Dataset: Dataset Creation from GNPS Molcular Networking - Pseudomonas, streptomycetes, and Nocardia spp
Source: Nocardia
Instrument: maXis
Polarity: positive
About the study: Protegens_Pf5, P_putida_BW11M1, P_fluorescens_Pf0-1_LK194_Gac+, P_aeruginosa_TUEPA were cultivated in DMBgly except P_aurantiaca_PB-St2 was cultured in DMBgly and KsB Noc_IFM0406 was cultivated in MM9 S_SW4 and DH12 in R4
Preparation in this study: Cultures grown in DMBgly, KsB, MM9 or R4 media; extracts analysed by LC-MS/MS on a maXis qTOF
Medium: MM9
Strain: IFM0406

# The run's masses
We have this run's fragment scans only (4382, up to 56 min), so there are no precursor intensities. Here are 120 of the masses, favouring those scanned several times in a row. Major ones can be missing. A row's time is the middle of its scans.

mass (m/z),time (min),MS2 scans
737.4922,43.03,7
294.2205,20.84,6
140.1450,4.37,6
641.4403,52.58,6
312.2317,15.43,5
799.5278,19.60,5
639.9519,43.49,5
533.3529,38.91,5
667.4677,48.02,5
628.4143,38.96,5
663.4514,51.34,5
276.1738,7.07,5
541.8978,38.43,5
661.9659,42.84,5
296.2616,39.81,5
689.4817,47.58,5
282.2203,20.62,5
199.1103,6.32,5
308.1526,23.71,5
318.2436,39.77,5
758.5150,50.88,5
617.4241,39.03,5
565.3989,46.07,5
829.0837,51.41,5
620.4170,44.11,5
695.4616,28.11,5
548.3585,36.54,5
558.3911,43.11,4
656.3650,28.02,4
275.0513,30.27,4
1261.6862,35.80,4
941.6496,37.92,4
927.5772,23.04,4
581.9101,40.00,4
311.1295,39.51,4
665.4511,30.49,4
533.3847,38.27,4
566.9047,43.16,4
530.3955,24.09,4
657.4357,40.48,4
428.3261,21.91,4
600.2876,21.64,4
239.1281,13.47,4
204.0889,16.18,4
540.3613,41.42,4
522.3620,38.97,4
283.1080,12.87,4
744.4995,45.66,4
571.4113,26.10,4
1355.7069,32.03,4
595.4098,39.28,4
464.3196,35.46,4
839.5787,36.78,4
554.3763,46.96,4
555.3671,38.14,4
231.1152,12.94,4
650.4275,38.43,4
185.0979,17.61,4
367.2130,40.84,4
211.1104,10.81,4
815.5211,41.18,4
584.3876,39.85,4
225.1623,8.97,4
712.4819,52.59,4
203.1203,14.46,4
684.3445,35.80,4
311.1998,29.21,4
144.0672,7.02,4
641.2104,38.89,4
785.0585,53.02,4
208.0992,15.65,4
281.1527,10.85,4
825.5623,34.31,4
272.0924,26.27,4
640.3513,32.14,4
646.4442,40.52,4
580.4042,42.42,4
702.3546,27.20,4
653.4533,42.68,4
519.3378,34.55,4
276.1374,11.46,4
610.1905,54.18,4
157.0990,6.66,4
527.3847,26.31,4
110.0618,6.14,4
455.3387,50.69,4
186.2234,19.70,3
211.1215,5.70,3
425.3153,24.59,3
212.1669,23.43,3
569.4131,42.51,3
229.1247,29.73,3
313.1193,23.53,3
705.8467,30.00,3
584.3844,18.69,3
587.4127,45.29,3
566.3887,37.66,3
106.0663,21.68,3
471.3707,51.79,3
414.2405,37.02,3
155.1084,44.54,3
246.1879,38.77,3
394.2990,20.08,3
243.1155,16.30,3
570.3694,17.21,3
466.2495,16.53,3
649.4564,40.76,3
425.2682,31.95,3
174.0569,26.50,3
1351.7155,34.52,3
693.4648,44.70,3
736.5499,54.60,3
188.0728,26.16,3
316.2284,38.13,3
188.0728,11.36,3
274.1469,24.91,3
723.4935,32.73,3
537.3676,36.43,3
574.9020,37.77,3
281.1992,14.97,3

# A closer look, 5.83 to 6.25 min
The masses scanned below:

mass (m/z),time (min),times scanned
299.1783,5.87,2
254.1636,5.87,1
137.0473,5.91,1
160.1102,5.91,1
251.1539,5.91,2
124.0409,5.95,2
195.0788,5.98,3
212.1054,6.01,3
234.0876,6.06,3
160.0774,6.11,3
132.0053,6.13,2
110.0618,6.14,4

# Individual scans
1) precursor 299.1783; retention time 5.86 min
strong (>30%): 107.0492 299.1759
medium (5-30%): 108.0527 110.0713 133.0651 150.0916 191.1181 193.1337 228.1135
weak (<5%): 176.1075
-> Ion formula probably C18H23N2O2+. Estimated probability 0.84.
Peak assignments: 107.0492 = C7H7O+ | 133.0651 = C9H9O+ | 150.0916 = C9H12NO+ | 176.1075 = C11H14NO+ | 191.1181 = C11H15N2O+ | 193.1337 = C11H17N2O+ | 299.1759 = C18H23N2O2+ (precursor)

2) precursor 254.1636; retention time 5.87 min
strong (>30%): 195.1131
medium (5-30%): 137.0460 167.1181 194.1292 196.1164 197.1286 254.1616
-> Ion C11H20N5O2+, likely [M+H]+ of C11H19N5O2; structure open. Estimated probability 0.98. Class: Carboxylic acids and derivatives.
Possible structures for C11H19N5O2 [M+H]+ (probability): Verpacamide A, NC(N)=NCCCC1NC(=O)C2CCCN2C1=O: 0.32 | not listed: 0.68
Peak assignments: 137.0460 = C5H5N4O+ | 167.1181 = C9H15N2O+ | 194.1292 = C10H16N3O+ | 195.1131 = C10H15N2O2+ | 197.1286 = C10H17N2O2+ | 254.1616 = C11H20N5O2+ (precursor)

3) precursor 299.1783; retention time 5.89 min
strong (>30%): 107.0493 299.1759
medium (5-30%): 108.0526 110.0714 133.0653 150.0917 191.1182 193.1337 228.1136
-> Ion formula probably C18H23N2O2+. Estimated probability 0.84.
Peak assignments: 107.0493 = C7H7O+ | 133.0653 = C9H9O+ | 150.0917 = C9H12NO+ | 191.1182 = C11H15N2O+ | 193.1337 = C11H17N2O+ | 299.1759 = C18H23N2O2+ (precursor)

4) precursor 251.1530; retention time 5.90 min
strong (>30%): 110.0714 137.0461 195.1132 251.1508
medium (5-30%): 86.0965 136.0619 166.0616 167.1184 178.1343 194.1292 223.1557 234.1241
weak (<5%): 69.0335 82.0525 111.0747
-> Ion C12H19N4O2+, likely [M+H]+ of C12H18N4O2; structure open. Estimated probability 0.83. Class: Carboxylic acids and derivatives.
Possible structures for C12H18N4O2 [M+H]+ (probability): Cyclo(histidyl-leucyl), CC(C)CC1NC(=O)C(Cc2cnc[nH]2)NC1=O: 0.37 | not listed: 0.63
Peak assignments: 69.0335 = C4H5O+ | 86.0965 = C5H12N+ | 110.0714 = C5H8N3+ | 137.0461 = C5H5N4O+ | 166.0616 = C7H8N3O2+ | 167.1184 = C9H15N2O+ | 178.1343 = C10H16N3+ | 194.1292 = C10H16N3O+ | 195.1132 = C10H15N2O2+ | 223.1557 = C11H19N4O+ | 234.1241 = C12H16N3O2+ | 251.1508 = C12H19N4O2+ (precursor)

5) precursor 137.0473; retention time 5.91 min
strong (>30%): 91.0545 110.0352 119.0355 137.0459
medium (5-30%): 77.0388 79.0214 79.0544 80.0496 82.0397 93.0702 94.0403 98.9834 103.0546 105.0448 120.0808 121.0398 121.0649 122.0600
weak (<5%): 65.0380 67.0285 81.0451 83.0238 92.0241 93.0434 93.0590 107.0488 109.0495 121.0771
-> Composition C5H5N4O+; not identified further. May be an in-source fragment. Estimated probability 1.00.
Peak assignments: 67.0285 = C3H3N2+ | 81.0451 = C4H5N2+ | 82.0397 = C3H4N3+ | 83.0238 = C3H3N2O+ | 92.0241 = C4H2N3+ | 94.0403 = C4H4N3+ | 110.0352 = C4H4N3O+ | 119.0355 = C5H3N4+ | 137.0459 = C5H5N4O+ (precursor)

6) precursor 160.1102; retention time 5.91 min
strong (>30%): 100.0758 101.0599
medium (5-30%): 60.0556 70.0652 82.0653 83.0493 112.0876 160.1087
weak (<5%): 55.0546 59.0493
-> Ion C6H14N3O2+, likely [M+H]+ of C6H13N3O2; structure open. Estimated probability 0.96.
Possible structures for C6H13N3O2 [M+H]+ (probability): delta-guanidinovaleric acid, N=C(N)NCCCCC(=O)O: 0.31 | not listed: 0.69
Peak assignments: 55.0546 = C4H7+ | 59.0493 = C3H7O+ | 70.0652 = C4H8N+ | 82.0653 = C5H8N+ | 83.0493 = C5H7O+ | 100.0758 = C5H10NO+ | 101.0599 = C5H9O2+ | 112.0876 = C5H10N3+ | 160.1087 = C6H14N3O2+ (precursor)

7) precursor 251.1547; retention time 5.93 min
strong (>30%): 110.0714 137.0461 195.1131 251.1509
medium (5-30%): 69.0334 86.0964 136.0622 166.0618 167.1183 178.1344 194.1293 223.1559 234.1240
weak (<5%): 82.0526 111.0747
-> Ion C12H19N4O2+, likely [M+H]+ of C12H18N4O2; structure open. Estimated probability 0.83. Class: Carboxylic acids and derivatives.
Possible structures for C12H18N4O2 [M+H]+ (probability): Cyclo(histidyl-leucyl), CC(C)CC1NC(=O)C(Cc2cnc[nH]2)NC1=O: 0.37 | not listed: 0.63
Peak assignments: 69.0334 = C4H5O+ | 86.0964 = C5H12N+ | 110.0714 = C5H8N3+ | 136.0622 = C7H8N2O+• | 137.0461 = C5H5N4O+ | 166.0618 = C7H8N3O2+ | 167.1183 = C9H15N2O+ | 178.1344 = C10H16N3+ | 194.1293 = C10H16N3O+ | 195.1131 = C10H15N2O2+ | 223.1559 = C11H19N4O+ | 234.1240 = C12H16N3O2+ | 251.1509 = C12H19N4O2+ (precursor)

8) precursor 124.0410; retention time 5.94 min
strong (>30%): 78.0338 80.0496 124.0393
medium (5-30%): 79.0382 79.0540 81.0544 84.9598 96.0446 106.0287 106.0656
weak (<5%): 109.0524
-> Ion formula probably C6H6NO2+. A better scan would help confirm this. Estimated probability 0.74.
Possible structures for C6H5NO2 [M+H]+ (probability): nicotinic acid, O=C(O)c1cccnc1: 0.23 | not listed: 0.77
Peak assignments: 78.0338 = C5H4N+ | 80.0496 = C5H6N+ | 96.0446 = C5H6NO+ | 106.0287 = C6H4NO+ | 124.0393 = C6H6NO2+ (precursor)

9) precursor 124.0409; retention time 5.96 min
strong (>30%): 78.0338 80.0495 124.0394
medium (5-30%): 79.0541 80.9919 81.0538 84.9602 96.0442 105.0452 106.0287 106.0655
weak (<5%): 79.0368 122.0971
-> Ion formula probably C6H6NO2+. A better scan would help confirm this. Estimated probability 0.88.
Possible structures for C6H5NO2 [M+H]+ (probability): nicotinic acid, O=C(O)c1cccnc1: 0.30 | not listed: 0.70
Peak assignments: 78.0338 = C5H4N+ | 80.0495 = C5H6N+ | 96.0442 = C5H6NO+ | 106.0287 = C6H4NO+ | 124.0394 = C6H6NO2+ (precursor)

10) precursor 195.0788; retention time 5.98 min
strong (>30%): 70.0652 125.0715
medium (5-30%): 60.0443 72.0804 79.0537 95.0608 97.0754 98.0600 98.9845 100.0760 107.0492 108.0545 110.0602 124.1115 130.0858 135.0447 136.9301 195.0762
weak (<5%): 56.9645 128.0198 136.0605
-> Ion C9H11N2O3+, likely [M+H]+ of C9H10N2O3; structure open. Estimated probability 0.81.
Peak assignments: 60.0443 = C2H6NO+ | 70.0652 = C4H8N+ | 79.0537 = C6H7+ | 95.0608 = C5H7N2+ | 97.0754 = C5H9N2+ | 98.0600 = C5H8NO+ | 107.0492 = C7H7O+ | 110.0602 = C6H8NO+ | 125.0715 = C6H9N2O+ | 135.0447 = C8H7O2+ | 195.0762 = C9H11N2O3+ (precursor)

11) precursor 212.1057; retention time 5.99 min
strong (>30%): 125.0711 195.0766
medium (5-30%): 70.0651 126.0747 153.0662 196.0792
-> Elutes with scan 10, and the two masses fit one molecule, C9H10N2O3, as [M+H]+ there and [M+NH4]+ here. So this ion is probably C9H14N3O3+.
Possible structures for C9H13N3O3 [M+H]+ (probability): NC(=O)CC1NC(=O)C2CCCN2C1=O (in silico): 0.21 | not listed: 0.79
Peak assignments: 70.0651 = C4H8N+ | 125.0711 = C6H9N2O+ | 153.0662 = C7H9N2O2+ | 195.0766 = C9H11N2O3+

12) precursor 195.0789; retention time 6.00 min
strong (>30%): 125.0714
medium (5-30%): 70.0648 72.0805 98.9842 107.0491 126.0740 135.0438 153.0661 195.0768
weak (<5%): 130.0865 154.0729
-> Ion C9H11N2O3+, likely [M+H]+ of C9H10N2O3; structure open. Estimated probability 0.82.
Peak assignments: 70.0648 = C4H8N+ | 107.0491 = C7H7O+ | 125.0714 = C6H9N2O+ | 135.0438 = C8H7O2+ | 153.0661 = C7H9N2O2+ | 195.0768 = C9H11N2O3+ (precursor)

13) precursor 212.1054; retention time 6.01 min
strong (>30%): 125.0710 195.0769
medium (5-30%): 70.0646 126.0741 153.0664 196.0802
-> Appears at about the same time as scan 10, and together they fit one molecule, C9H10N2O3, as [M+H]+ there and [M+NH4]+ here. The ion is then C9H14N3O3+.
Possible structures for C9H13N3O3 [M+H]+ (probability): NC(=O)CC1NC(=O)C2CCCN2C1=O (in silico): 0.21 | not listed: 0.79
Peak assignments: 70.0646 = C4H8N+ | 125.0710 = C6H9N2O+ | 153.0664 = C7H9N2O2+ | 195.0769 = C9H11N2O3+

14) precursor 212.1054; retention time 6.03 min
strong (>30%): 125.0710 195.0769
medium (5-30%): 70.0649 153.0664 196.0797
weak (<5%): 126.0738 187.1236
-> Comes out with scan 10, and together they fit one molecule, C9H10N2O3, as [M+H]+ there and [M+NH4]+ here. The ion is then C9H14N3O3+.
Possible structures for C9H13N3O3 [M+H]+ (probability): NC(=O)CC1NC(=O)C2CCCN2C1=O (in silico): 0.21 | not listed: 0.79
Peak assignments: 70.0649 = C4H8N+ | 125.0710 = C6H9N2O+ | 153.0664 = C7H9N2O2+ | 195.0769 = C9H11N2O3+

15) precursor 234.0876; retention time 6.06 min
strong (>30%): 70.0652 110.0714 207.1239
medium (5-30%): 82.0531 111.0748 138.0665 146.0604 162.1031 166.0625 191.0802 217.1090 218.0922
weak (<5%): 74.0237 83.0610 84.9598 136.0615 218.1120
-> Ion C9H13N3NaO3+, likely [M+Na]+ of C9H13N3O3; structure open. Estimated probability 0.85. Class: Carboxylic acids and derivatives. Another ion of the same compound would help confirm this.
Peak assignments: 70.0652 = C4H8N+ | 74.0237 = C2H4NO2+ | 83.0610 = C4H7N2+ | 110.0714 = C5H8N3+ | 138.0665 = C6H8N3O+ | 146.0604 = C9H8NO+ | 191.0802 = C8H12N2NaO2+

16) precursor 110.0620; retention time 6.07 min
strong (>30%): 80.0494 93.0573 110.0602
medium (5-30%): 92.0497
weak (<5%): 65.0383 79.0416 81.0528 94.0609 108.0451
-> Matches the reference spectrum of 3-pyridinemethanol. Formula C6H7NO, ion [M+H]+, structure OCc1cccnc1. Belongs to Organoheterocyclic compounds / Pyridines and derivatives.
Peak assignments: 65.0383 = C5H5+ | 80.0494 = C5H6N+ | 92.0497 = C6H6N+ | 93.0573 = C6H7N+• | 110.0602 = C6H8NO+ (precursor)

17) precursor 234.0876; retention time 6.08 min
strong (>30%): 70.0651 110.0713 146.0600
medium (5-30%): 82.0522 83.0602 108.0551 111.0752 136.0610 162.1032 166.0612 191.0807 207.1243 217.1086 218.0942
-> Ion C9H13N3NaO3+, likely [M+Na]+ of C9H13N3O3; structure open. Estimated probability 0.85. Class: Carboxylic acids and derivatives. Another ion of the same compound would help confirm this.
Peak assignments: 70.0651 = C4H8N+ | 83.0602 = C4H7N2+ | 108.0551 = C5H6N3+ | 110.0713 = C5H8N3+ | 146.0600 = C9H8NO+ | 166.0612 = C7H8N3O2+

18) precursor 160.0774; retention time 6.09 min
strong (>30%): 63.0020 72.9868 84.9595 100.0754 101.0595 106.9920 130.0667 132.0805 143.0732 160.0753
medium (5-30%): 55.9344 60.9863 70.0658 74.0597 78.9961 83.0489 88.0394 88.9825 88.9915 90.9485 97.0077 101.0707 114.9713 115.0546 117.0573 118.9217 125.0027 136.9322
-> Ion C10H10NO+, likely [M+H]+ of C10H9NO; structure open.

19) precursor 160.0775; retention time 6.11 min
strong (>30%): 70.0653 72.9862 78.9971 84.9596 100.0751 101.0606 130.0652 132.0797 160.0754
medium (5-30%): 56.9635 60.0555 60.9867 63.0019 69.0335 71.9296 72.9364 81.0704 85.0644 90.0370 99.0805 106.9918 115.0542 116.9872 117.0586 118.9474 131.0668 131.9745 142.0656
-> Ion C10H10NO+, likely [M+H]+ of C10H9NO; structure open.

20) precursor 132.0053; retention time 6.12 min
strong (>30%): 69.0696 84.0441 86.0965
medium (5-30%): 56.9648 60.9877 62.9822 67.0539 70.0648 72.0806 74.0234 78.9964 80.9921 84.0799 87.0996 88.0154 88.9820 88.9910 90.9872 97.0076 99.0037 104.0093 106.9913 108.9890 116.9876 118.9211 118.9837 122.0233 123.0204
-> Not annotated.

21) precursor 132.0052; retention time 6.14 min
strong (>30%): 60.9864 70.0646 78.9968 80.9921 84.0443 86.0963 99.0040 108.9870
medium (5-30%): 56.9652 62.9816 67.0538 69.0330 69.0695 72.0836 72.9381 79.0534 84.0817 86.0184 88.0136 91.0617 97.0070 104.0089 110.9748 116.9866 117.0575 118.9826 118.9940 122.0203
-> Neutral losses: CO2 to 88.0136.

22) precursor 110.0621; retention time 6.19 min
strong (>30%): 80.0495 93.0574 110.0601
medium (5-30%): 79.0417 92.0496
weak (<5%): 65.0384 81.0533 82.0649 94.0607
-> [M+H]+ of C6H7NO; probably 3-pyridinemethanol, OCc1cccnc1 or a near isomer. Estimated probability 0.79. Class: Pyridines and derivatives.
Possible structures for C6H7NO [M+H]+ (probability): 3-pyridinemethanol, OCc1cccnc1: 0.50 | pyridin-1-ium-1-ylmethanolate, [O-]C[n+]1ccccc1: 0.04 | not listed: 0.46
Peak assignments: 65.0384 = C5H5+ | 79.0417 = C5H5N+• | 80.0495 = C5H6N+ | 82.0649 = C5H8N+ | 92.0496 = C6H6N+ | 93.0574 = C6H7N+• | 110.0601 = C6H8NO+ (precursor)

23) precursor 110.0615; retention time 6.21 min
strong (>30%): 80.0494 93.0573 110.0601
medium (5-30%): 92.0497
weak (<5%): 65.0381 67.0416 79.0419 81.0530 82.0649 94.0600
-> Level 2: 3-pyridinemethanol | C6H7NO | [M+H]+ | OCc1cccnc1. Compound class: Organoheterocyclic compounds > Pyridines and derivatives.
Peak assignments: 65.0381 = C5H5+ | 80.0494 = C5H6N+ | 92.0497 = C6H6N+ | 93.0573 = C6H7N+• | 110.0601 = C6H8NO+ (precursor)

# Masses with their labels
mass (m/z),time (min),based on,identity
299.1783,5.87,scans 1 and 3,tentatively C18H23N2O2+
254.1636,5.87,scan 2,probably C11H19N5O2 [M+H]+
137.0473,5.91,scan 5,C5H5N4O+
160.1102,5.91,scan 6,probably C6H13N3O2 [M+H]+
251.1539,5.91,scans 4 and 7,probably C12H18N4O2 [M+H]+
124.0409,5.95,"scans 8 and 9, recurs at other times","tentatively C6H6NO2+ (perhaps background, or a peak's tail)"
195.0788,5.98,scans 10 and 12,probably C9H10N2O3 [M+H]+
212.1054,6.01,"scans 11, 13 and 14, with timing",probably [M+NH4]+ of the molecule that gives 195.0788 (C9H10N2O3)
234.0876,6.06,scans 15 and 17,probably C9H13N3O3 [M+Na]+
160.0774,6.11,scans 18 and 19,probably C10H9NO [M+H]+
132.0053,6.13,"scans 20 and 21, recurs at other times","not assigned (perhaps background, or a peak's tail)"
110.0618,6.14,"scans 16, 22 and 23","putatively 3-pyridinemethanol, C6H7NO [M+H]+"

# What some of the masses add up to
- At 5.98 min, 2 masses probably come from one molecule, C9H10N2O3: 195.0788 [M+H]+ and 212.1054 [M+NH4]+.